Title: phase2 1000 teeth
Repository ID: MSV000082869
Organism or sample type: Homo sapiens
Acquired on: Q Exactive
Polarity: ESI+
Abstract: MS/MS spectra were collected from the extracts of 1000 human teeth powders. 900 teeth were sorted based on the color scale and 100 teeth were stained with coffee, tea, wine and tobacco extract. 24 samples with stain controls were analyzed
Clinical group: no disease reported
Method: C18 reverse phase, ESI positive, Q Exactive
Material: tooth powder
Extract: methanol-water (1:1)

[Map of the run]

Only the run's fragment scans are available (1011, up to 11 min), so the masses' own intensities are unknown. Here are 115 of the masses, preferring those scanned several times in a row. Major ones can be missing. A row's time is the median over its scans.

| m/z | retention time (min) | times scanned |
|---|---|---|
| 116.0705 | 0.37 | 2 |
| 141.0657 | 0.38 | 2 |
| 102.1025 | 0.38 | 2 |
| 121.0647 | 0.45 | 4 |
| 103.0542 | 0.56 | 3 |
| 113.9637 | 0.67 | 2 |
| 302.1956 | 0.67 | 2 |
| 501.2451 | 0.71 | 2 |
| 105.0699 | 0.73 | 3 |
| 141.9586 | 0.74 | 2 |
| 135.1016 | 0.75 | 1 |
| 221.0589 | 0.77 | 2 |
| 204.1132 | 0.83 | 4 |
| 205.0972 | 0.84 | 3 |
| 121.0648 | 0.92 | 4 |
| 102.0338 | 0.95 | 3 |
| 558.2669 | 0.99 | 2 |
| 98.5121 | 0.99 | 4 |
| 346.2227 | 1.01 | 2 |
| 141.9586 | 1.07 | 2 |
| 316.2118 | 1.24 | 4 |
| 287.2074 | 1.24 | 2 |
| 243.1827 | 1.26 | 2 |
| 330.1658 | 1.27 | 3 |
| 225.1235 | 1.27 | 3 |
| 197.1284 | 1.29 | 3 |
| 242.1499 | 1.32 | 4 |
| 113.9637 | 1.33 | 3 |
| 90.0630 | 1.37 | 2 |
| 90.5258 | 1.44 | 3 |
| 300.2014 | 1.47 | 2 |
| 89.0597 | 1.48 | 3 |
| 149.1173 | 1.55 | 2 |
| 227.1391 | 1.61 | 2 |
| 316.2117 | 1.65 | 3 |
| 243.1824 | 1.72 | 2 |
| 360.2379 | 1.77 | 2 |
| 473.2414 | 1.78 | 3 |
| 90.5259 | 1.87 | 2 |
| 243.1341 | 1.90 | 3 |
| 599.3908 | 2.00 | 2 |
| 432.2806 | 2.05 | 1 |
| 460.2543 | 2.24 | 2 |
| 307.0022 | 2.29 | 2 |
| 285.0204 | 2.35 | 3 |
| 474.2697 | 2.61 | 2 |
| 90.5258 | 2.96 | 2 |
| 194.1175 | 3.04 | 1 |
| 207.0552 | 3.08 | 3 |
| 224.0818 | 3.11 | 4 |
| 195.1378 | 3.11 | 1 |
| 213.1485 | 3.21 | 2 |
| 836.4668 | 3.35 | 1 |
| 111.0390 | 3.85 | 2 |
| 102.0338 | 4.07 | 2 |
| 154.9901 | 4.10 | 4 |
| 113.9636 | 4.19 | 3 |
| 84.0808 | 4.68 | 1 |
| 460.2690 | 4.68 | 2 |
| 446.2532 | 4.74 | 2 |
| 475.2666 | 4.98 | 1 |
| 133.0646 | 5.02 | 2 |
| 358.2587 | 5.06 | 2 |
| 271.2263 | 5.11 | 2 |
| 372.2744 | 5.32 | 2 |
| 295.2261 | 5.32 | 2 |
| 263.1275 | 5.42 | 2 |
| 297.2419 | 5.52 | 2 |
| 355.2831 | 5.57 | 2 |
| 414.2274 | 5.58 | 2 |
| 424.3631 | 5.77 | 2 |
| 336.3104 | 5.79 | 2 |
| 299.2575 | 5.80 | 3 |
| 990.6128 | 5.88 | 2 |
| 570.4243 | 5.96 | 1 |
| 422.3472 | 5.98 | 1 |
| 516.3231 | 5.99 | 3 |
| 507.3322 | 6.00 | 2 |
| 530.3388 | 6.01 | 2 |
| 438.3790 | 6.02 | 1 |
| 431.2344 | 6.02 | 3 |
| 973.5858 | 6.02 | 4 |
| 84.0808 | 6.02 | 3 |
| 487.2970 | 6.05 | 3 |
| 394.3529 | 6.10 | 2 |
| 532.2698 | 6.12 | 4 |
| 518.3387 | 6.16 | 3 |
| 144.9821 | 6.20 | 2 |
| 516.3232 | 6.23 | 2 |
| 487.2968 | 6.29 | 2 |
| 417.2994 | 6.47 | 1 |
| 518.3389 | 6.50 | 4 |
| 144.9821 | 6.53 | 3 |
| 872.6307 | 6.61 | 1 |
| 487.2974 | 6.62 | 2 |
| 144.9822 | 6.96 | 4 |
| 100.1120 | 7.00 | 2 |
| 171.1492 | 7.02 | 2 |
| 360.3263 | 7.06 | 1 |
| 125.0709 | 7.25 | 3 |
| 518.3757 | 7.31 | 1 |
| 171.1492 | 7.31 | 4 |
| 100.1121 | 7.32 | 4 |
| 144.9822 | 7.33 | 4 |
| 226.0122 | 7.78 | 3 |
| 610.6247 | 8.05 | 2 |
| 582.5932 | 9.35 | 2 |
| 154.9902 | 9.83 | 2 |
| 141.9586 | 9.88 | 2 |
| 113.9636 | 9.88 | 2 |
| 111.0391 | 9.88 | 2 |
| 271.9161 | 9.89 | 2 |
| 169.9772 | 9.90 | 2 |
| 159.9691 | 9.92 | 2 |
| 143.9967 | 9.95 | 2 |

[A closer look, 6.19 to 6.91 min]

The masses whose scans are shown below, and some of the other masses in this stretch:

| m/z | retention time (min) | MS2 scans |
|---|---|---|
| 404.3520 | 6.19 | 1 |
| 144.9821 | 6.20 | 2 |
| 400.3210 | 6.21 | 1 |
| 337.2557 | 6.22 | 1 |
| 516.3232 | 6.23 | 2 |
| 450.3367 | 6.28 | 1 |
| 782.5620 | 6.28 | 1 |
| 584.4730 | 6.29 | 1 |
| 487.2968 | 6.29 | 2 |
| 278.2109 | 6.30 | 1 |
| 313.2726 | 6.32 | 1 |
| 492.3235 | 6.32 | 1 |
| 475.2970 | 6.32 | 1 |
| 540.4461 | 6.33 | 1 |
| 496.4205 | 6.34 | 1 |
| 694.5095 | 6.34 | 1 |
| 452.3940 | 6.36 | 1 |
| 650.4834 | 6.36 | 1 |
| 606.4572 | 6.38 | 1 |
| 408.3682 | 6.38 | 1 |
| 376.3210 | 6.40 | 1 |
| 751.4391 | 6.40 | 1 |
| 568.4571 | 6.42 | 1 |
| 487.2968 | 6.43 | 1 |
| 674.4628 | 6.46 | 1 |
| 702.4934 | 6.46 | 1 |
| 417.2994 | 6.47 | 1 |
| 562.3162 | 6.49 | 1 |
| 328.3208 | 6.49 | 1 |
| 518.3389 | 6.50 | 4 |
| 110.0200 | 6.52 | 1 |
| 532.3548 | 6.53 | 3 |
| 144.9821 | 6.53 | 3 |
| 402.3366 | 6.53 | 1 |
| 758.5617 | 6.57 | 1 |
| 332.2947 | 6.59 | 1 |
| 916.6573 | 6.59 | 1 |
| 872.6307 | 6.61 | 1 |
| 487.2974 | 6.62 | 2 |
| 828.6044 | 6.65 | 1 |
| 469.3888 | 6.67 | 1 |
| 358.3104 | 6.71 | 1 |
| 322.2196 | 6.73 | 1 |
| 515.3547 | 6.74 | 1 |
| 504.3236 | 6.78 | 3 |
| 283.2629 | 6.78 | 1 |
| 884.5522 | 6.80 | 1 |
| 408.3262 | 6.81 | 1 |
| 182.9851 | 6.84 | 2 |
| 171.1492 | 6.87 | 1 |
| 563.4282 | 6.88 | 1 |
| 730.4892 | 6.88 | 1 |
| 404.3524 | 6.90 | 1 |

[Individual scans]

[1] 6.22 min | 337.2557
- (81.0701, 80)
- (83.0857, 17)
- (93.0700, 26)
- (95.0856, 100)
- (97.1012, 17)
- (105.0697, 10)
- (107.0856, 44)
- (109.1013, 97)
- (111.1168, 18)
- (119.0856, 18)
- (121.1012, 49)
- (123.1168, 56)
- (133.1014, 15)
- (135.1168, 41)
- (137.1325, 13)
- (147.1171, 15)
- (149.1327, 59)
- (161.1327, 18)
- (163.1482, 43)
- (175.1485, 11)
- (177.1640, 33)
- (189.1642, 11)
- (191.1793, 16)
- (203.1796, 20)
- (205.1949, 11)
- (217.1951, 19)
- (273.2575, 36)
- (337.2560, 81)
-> Precursor ion composition C21H37OS+; no structure assigned.
Fragment ions: 81.0701: C6H9+; 83.0857: C6H11+; 93.0700: C7H9+; 95.0856: C7H11+; 97.1012: C7H13+; 105.0697: C8H9+; 107.0856: C8H11+; 109.1013: C8H13+; 111.1168: C8H15+; 119.0856: C9H11+; 121.1012: C9H13+; 123.1168: C9H15+; 133.1014: C10H13+; 135.1168: C10H15+; 137.1325: C10H17+; 147.1171: C11H15+; 149.1327: C11H17+; 161.1327: C12H17+; 163.1482: C12H19+; 175.1485: C13H19+; 177.1640: C13H21+; 189.1642: C14H21+; 191.1793: C14H23+; 203.1796: C15H23+; 205.1949: C15H25+; 217.1951: C16H25+; 273.2575: C20H33+; 337.2560: C21H37OS+ (precursor)

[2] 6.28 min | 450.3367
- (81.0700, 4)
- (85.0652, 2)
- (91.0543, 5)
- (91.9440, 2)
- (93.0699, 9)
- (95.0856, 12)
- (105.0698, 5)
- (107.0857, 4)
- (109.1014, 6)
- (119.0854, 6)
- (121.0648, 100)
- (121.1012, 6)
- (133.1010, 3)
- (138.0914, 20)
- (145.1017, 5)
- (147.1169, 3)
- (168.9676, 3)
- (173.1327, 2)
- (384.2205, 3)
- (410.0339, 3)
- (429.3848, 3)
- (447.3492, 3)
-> Ion formula C30H44NO2+; adduct and structure open. Likely class: Phenols.
Fragment ions: 81.0700: C6H9+; 91.0543: C7H7+; 93.0699: C7H9+; 95.0856: C7H11+; 105.0698: C8H9+; 107.0857: C8H11+; 109.1014: C8H13+; 119.0854: C9H11+; 121.0648: C8H9O+; 121.1012: C9H13+; 138.0914: C8H12NO+; 145.1017: C11H13+

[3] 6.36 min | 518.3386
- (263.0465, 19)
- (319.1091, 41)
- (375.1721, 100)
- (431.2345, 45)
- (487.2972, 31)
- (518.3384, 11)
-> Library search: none. Tentative formulas, best first: C30H49NO4P+ 0.35. Neutral losses: CH5N to 487.2972.

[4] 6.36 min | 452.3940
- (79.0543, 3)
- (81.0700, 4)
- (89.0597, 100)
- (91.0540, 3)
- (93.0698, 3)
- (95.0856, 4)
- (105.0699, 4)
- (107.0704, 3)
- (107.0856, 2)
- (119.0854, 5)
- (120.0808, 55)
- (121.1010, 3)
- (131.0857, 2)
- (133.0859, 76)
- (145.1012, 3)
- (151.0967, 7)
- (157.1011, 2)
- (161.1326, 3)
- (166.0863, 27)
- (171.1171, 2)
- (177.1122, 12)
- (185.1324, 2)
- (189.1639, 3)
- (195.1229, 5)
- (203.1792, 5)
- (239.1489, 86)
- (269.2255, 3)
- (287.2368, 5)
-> Ion formula C24H54NO6+; adduct and structure open. Likely class: Organooxygen compounds.
Fragment ions: 81.0700: C6H9+; 95.0856: C7H11+; 119.0854: C9H11+; 151.0967: C6H15O4+; 195.1229: C8H19O5+; 203.1792: C15H23+; 239.1489: C10H23O6+

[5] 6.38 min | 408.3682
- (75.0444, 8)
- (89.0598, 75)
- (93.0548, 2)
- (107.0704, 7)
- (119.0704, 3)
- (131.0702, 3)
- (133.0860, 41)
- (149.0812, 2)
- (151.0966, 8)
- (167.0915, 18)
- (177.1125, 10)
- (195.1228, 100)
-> [M+NH4]+ of C22H46O5; a weak lead is 2-[2-[2-(2-tetradecoxyethoxy)ethoxy]ethoxy]ethanol, CCCCCCCCCCCCCCOCCOCCOCCOCCO or something close to it. Likely class: Organooxygen compounds. This scan alone may not settle the call.
Fragment ions: 75.0444: C3H7O2+; 107.0704: C4H11O3+; 151.0966: C6H15O4+; 167.0915: C6H15O5+; 195.1228: C8H19O5+

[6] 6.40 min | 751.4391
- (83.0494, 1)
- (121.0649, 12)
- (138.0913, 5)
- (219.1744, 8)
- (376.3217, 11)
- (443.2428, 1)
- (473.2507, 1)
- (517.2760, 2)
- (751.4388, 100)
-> Likely formula C42H64O10 ([M+Na]+, ion C42H64NaO10+). Another ion of the same compound would help confirm this.
Fragment ions: 83.0494: C5H7O+; 121.0649: C8H9O+; 219.1744: C15H23O+; 443.2428: C26H35O6+; 473.2507: C25H38NaO7+; 517.2760: C27H42NaO8+; 751.4388: C42H64NaO10+ (precursor)

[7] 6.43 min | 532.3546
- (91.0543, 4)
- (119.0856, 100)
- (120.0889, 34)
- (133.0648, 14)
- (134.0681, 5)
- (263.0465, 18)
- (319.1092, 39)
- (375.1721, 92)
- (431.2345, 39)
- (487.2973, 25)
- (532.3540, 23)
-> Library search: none. Formula: undetermined. Neutral losses: C2H7N to 487.2973. Low-mass fragments fit 119.0856 C9H11+.

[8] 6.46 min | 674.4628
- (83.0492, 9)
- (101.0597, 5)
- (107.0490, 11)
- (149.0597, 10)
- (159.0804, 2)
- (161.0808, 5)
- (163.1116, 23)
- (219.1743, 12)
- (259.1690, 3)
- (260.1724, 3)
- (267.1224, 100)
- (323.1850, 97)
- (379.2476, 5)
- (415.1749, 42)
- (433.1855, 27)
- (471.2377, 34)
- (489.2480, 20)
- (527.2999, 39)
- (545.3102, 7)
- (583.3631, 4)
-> [M+NH4]+ of C39H60O8, probably CC(C)(C)c1cc(CCC(=O)OCC(CO)(CO)COC(=O)CCc2cc(C(C)(C)C)c(O)c(C(C)(C)C)c2)cc(C(C)(C)C)c1O. Likely class: Benzene and substituted derivatives.
Fragment ions: 83.0492: C5H7O+; 101.0597: C5H9O2+; 107.0490: C7H7O+ hydroxybenzyl; 149.0597: C9H9O2+; 161.0808: C7H13O4+; 163.1116: C11H15O+; 219.1743: C15H23O+ from *Cc1cc(C(C)(C)C)c(O)c(C(C)(C)C)c1; 267.1224: C14H19O5+; 323.1850: C18H27O5+; 379.2476: C22H35O5+; 433.1855: C23H29O8+; 489.2480: C27H37O8+; 545.3102: C31H45O8+
Structure candidates for C39H60O8 [M+NH4]+, most likely first: CC(C)(C)c1cc(CCC(=O)OCC(CO)(CO)COC(=O)CCc2cc(C(C)(C)C)c(O)c(C(C)(C)C)c2)cc(C(C)(C)C)c1O 77%; something else 23%

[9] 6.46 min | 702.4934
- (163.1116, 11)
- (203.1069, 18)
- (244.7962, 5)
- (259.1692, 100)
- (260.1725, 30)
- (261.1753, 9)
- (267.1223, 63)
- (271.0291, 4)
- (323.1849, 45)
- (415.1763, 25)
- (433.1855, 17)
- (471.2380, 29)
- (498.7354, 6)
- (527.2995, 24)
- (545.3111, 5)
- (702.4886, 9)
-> Likely formula C41H64O8 ([M+NH4]+, ion C41H68NO8+). This scan alone may not settle the call.
Fragment ions: 163.1116: C11H15O+; 203.1069: C13H15O2+; 259.1692: C17H23O2+; 267.1223: C14H19O5+; 323.1849: C18H27O5+; 433.1855: C23H29O8+; 545.3111: C31H45O8+; 702.4886: C41H68NO8+ (precursor)

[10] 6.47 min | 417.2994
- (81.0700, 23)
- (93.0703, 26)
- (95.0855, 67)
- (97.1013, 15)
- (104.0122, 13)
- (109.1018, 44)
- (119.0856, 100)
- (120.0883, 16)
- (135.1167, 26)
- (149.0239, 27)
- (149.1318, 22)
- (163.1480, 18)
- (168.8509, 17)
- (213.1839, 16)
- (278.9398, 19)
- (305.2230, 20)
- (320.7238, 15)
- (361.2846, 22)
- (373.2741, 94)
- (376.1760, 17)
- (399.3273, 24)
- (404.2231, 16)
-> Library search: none. Tentative formulas, best first: C26H41O4+ 0.65. Under C26H41O4+: assigned ions: 373.2741 C24H37O3+, 163.1480 C12H19+, 149.1318 C11H17+, 149.0239 C8H5O3+, 135.1167 C10H15+, 119.0856 C9H11+, 109.1018 C8H13+, 97.1013 C7H13+, 95.0855 C7H11+, 93.0703 C7H9+, 81.0700 C6H9+.

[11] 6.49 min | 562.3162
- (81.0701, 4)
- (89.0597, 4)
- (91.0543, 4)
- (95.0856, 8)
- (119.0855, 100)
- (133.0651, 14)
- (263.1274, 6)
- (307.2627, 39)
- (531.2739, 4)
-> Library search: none. Tentative formulas, best first: C34H44NO6+ 0.80. Under C34H44NO6+: peaks explained: 531.2739 C33H39O6+, 307.2627 C20H35O2+, 263.1274 C15H19O4+, 133.0651 C9H9O+, 119.0855 C9H11+, 95.0856 C7H11+, 81.0701 C6H9+.

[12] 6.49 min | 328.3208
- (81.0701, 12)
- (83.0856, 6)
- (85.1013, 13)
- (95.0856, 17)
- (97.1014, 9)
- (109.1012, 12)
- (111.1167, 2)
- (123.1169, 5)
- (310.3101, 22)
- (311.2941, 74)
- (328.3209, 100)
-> [M+H]+ of C20H41NO2; probably NAE 18:0, CCCCCCCCCCCCCCCCCC(=O)NCCO or a near isomer. Likely class: Organonitrogen compounds.
Fragment ions: 81.0701: C6H9+; 83.0856: C6H11+; 85.1013: C6H13+; 95.0856: C7H11+; 97.1014: C7H13+; 109.1012: C8H13+; 123.1169: C9H15+; 310.3101: C20H40NO+; 311.2941: C20H39O2+; 328.3209: C20H42NO2+ (precursor)

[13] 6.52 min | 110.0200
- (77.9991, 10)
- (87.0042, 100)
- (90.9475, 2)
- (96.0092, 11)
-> Reads as inorganic or metal-containing ion.

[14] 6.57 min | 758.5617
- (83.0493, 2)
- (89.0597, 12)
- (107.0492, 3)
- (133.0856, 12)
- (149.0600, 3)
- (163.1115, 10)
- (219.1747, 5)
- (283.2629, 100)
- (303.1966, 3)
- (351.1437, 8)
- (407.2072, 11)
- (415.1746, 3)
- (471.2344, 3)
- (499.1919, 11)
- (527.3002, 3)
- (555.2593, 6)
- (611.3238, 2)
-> [M+NH4]+ of C38H76O13; a weak lead is CCCCCCCCCCCCCCCC(=O)OCCOCCOCCOCCOCCOCCOCCOCCOCCOCCOCCO or something close to it. This scan alone may not settle the call.
Fragment ions: 89.0597: C4H9O2+; 133.0856: C6H13O3+; 163.1115: C11H15O+; 219.1747: C15H23O+; 283.2629: C18H35O2+; 351.1437: C18H23O7+; 407.2072: C22H31O7+

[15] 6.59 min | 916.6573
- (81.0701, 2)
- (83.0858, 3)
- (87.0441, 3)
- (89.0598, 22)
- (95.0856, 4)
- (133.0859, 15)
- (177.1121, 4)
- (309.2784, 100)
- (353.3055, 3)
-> [M+NH4]+ of C46H90O16; probably CCCCCCCCC=CCCCCCCCC(=O)OCCOCCOCCOCCOCCOCCOCCOCCOCCOCCOCCOCCOCCOCCO or a near isomer.
Fragment ions: 89.0598: C4H9O2+; 133.0859: C6H13O3+; 309.2784: C20H37O2+

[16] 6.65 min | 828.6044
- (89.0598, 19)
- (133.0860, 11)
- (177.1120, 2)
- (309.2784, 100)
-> [M+NH4]+ of C42H82O14; a weak lead is CCCCCCCCC=CCCCCCCCC(=O)OCCOCCOCCOCCOCCOCCOCCOCCOCCOCCOCCOCCO or something close to it.
Fragment ions: 89.0598: C4H9O2+; 133.0860: C6H13O3+; 309.2784: C20H37O2+

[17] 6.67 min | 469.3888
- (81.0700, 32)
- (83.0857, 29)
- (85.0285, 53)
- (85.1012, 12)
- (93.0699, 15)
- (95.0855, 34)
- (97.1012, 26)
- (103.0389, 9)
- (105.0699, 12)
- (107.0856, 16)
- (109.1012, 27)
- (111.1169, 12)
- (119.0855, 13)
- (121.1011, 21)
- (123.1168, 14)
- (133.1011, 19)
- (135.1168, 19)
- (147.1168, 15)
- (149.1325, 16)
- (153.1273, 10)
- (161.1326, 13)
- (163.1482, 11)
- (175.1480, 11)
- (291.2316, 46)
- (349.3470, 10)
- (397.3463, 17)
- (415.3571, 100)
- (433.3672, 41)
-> Best ion formula, uncertain: C28H53O5+. This scan alone may not settle the call.
Fragment ions: 81.0700: C6H9+; 83.0857: C6H11+; 85.0285: C4H5O2+; 85.1012: C6H13+; 93.0699: C7H9+; 95.0855: C7H11+; 97.1012: C7H13+; 103.0389: C4H7O3+; 105.0699: C8H9+; 107.0856: C8H11+; 109.1012: C8H13+; 111.1169: C8H15+; 119.0855: C9H11+; 121.1011: C9H13+; 123.1168: C9H15+; 133.1011: C10H13+; 135.1168: C10H15+; 147.1168: C11H15+; 149.1325: C11H17+; 153.1273: C10H17O+; 161.1326: C12H17+; 163.1482: C12H19+; 175.1480: C13H19+; 349.3470: C24H45O+; 397.3463: C28H45O+; 415.3571: C28H47O2+; 433.3672: C28H49O3+

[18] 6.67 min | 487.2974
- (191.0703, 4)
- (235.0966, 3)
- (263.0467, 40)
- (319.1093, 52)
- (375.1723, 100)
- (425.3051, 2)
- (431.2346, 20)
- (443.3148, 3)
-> Tentatively CC(C)(C)c1cc2c(c(C(C)(C)C)c1)OP(=O)(O)Oc1c(cc(C(C)(C)C)cc1C(C)(C)C)C2 (C29H43O4P, [M+H]+). Likely class: Organic phosphoric acids and derivatives.
Fragment ions: 263.0467: C13H12O4P+; 319.1093: C17H20O4P+; 375.1723: C21H28O4P+; 431.2346: C25H36O4P+
Structure candidates for C29H43O4P [M+H]+, most likely first: CC(C)(C)c1cc2c(c(C(C)(C)C)c1)OP(=O)(O)Oc1c(cc(C(C)(C)C)cc1C(C)(C)C)C2 54%; CC(C)(C)c1ccc2c(C(C)(C)C)c1Cc1c(C(C)(C)C)ccc(c1C(C)(C)C)OP(=O)(O)O2 4%; COP1(=O)Oc2c(cc(C(C)(C)C)cc2C(C)(C)C)-c2cc(C(C)(C)C)cc(C(C)(C)C)c2O1 4%; CC(C)(C)c1cc2c(c(C(C)(C)C)c1)Cc1c(cc(C(C)(C)C)cc1C(C)(C)C)OP(=O)(O)O2 4%; something else 34%

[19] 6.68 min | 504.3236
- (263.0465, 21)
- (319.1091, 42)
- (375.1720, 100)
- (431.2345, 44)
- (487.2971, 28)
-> Tentatively CC(C)(C)c1cc2c(c(C(C)(C)C)c1)OP(=O)(O)Oc1c(cc(C(C)(C)C)cc1C(C)(C)C)C2 (C29H43O4P, [M+NH4]+).
Fragment ions: 263.0465: C13H12O4P+; 319.1091: C17H20O4P+; 375.1720: C21H28O4P+; 431.2345: C25H36O4P+; 487.2971: C29H44O4P+
Structure candidates for C29H43O4P [M+NH4]+, most likely first: CC(C)(C)c1cc2c(c(C(C)(C)C)c1)OP(=O)(O)Oc1c(cc(C(C)(C)C)cc1C(C)(C)C)C2 63%; something else 37%

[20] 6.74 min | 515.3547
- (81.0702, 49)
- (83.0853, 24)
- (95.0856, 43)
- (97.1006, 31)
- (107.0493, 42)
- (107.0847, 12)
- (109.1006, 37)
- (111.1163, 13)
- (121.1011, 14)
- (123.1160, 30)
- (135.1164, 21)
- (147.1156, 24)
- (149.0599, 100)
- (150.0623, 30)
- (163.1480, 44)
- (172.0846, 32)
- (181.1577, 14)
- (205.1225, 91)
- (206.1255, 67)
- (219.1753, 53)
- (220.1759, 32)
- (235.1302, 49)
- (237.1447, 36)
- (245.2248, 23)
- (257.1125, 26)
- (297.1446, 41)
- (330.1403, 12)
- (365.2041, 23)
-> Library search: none. Formula: undetermined. Low-mass fragments fit 163.1480 C12H19+, 135.1164 C10H15+, 121.1011 C9H13+, 111.1163 C8H15+, 109.1006 C8H13+, 107.0493 C7H7O+, 97.1006 C7H13+, 95.0856 C7H11+, 83.0853 C6H11+, 81.0702 C6H9+.

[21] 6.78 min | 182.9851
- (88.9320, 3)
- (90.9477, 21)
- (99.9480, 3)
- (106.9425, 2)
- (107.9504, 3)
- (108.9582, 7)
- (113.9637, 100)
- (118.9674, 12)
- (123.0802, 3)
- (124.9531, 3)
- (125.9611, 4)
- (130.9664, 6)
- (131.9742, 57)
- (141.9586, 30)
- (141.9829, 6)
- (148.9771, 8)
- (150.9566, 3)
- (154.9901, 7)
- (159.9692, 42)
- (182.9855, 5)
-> Reads as inorganic or metal-containing ion.

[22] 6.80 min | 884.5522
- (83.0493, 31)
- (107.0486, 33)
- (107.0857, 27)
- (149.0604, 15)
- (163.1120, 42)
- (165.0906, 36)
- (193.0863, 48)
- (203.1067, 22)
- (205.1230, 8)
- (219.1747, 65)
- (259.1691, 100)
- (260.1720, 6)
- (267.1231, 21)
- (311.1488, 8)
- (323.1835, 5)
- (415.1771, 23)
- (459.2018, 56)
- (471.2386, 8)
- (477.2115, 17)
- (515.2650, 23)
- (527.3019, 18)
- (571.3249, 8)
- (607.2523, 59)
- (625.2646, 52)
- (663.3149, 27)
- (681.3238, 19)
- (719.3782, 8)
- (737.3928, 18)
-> Best ion formula, uncertain: C50H78NO12+.
Fragment ions: 83.0493: C5H7O+; 107.0486: C7H7O+; 107.0857: C8H11+; 149.0604: C9H9O2+; 163.1120: C11H15O+; 165.0906: C10H13O2+; 193.0863: C11H13O3+; 203.1067: C13H15O2+; 205.1230: C13H17O2+; 219.1747: C15H23O+; 259.1691: C17H23O2+; 267.1231: C14H19O5+; 311.1488: C16H23O6+; 415.1771: C26H25NO4+•; 459.2018: C25H31O8+; 471.2386: C27H35O7+; 477.2115: C25H33O9+; 515.2650: C29H39O8+; 527.3019: C31H43O7+; 571.3249: C33H47O8+

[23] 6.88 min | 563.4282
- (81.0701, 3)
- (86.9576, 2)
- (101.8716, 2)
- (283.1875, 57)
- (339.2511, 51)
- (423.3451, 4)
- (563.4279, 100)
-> Best ion formula, uncertain: C32H60NaO6+.
Fragment ions: 81.0701: C6H9+; 283.1875: C14H28NaO4+; 339.2511: C18H36NaO4+; 423.3451: C24H48NaO4+; 563.4279: C32H60NaO6+ (precursor)

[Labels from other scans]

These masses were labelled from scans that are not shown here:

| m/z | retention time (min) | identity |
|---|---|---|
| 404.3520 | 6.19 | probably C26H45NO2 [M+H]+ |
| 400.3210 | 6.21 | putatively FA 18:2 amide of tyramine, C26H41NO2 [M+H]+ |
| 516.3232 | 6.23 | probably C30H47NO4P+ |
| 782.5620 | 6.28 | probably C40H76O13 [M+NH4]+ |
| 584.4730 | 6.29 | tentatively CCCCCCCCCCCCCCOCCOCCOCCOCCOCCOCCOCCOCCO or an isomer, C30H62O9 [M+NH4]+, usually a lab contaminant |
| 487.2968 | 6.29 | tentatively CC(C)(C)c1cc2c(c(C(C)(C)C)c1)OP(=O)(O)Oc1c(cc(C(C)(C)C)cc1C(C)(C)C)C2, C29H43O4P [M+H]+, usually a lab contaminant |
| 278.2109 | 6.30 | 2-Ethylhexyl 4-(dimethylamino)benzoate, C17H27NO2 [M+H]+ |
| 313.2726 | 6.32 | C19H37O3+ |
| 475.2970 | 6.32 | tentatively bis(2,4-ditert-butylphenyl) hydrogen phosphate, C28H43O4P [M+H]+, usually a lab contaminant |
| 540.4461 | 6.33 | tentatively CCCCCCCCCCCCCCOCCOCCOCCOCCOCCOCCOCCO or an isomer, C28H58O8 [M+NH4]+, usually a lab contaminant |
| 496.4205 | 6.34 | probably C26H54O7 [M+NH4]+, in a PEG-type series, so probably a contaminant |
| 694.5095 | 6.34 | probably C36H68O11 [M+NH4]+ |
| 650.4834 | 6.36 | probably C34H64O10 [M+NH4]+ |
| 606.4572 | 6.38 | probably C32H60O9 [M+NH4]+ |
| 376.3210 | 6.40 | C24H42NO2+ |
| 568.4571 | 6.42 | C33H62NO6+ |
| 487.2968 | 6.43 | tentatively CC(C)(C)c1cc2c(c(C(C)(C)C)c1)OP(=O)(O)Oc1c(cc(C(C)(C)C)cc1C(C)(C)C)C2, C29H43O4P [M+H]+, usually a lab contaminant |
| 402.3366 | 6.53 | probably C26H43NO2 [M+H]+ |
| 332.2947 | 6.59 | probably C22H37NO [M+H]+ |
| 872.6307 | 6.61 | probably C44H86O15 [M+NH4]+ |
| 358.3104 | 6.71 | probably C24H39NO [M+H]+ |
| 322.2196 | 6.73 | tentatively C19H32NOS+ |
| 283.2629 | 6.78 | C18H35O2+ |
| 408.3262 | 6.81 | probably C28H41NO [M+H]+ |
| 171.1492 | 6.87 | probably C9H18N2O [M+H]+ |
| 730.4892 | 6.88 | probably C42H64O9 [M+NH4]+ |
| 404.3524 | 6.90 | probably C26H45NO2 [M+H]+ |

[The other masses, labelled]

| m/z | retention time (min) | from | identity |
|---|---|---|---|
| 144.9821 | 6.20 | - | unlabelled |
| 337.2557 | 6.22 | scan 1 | C21H37OS+ |
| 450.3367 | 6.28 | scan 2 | C30H44NO2+ |
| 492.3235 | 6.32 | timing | probably [M+NH4]+ of the molecule that gives 475.2970 (C28H43O4P), usually a lab contaminant |
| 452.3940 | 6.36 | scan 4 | C24H54NO6+, in a PEG-type series, so probably a contaminant |
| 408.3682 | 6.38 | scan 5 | tentatively 2-[2-[2-(2-tetradecoxyethoxy)ethoxy]ethoxy]ethanol or an isomer, C22H46O5 [M+NH4]+, usually a lab contaminant |
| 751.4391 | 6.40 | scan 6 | probably C42H64O10 [M+Na]+ |
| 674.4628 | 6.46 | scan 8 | likely CC(C)(C)c1cc(CCC(=O)OCC(CO)(CO)COC(=O)CCc2cc(C(C)(C)C)c(O)c(C(C)(C)C)c2)cc(C(C)(C)C)c1O, C39H60O8 [M+NH4]+, usually a lab contaminant |
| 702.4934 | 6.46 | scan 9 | probably C41H64O8 [M+NH4]+ |
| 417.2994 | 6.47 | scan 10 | unlabelled |
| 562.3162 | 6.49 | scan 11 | unlabelled |
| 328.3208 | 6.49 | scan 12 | likely NAE 18:0 or an isomer, C20H41NO2 [M+H]+ |
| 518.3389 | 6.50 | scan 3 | unlabelled |
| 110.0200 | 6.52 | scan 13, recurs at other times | probably an inorganic or metal-containing ion (perhaps background, or a peak's tail) |
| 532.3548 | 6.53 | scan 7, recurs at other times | unlabelled (perhaps background, or a peak's tail) |
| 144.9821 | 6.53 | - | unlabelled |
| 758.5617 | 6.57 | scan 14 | tentatively CCCCCCCCCCCCCCCC(=O)OCCOCCOCCOCCOCCOCCOCCOCCOCCOCCOCCO or an isomer, C38H76O13 [M+NH4]+, usually a lab contaminant |
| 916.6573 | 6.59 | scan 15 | likely CCCCCCCCC=CCCCCCCCC(=O)OCCOCCOCCOCCOCCOCCOCCOCCOCCOCCOCCOCCOCCOCCO or an isomer, C46H90O16 [M+NH4]+, usually a lab contaminant |
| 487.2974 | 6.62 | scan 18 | tentatively CC(C)(C)c1cc2c(c(C(C)(C)C)c1)OP(=O)(O)Oc1c(cc(C(C)(C)C)cc1C(C)(C)C)C2, C29H43O4P [M+H]+, usually a lab contaminant |
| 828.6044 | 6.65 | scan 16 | tentatively CCCCCCCCC=CCCCCCCCC(=O)OCCOCCOCCOCCOCCOCCOCCOCCOCCOCCOCCOCCO or an isomer, C42H82O14 [M+NH4]+, usually a lab contaminant |
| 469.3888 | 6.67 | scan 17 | tentatively C28H53O5+ |
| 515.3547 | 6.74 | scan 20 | unlabelled |
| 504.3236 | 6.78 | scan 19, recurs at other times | tentatively CC(C)(C)c1cc2c(c(C(C)(C)C)c1)OP(=O)(O)Oc1c(cc(C(C)(C)C)cc1C(C)(C)C)C2, C29H43O4P [M+NH4]+, usually a lab contaminant (perhaps background, or a peak's tail) |
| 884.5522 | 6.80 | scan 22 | tentatively C50H78NO12+ |
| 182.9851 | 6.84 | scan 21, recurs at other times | probably an inorganic or metal-containing ion (perhaps background, or a peak's tail) |
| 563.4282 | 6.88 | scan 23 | tentatively C32H60NaO6+ |

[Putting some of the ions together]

- At 6.32 min, 2 masses probably come from one molecule, tentatively bis(2,4-ditert-butylphenyl) hydrogen phosphate (C28H43O4P), usually a lab contaminant: 475.2970 [M+H]+ and 492.3235 [M+NH4]+.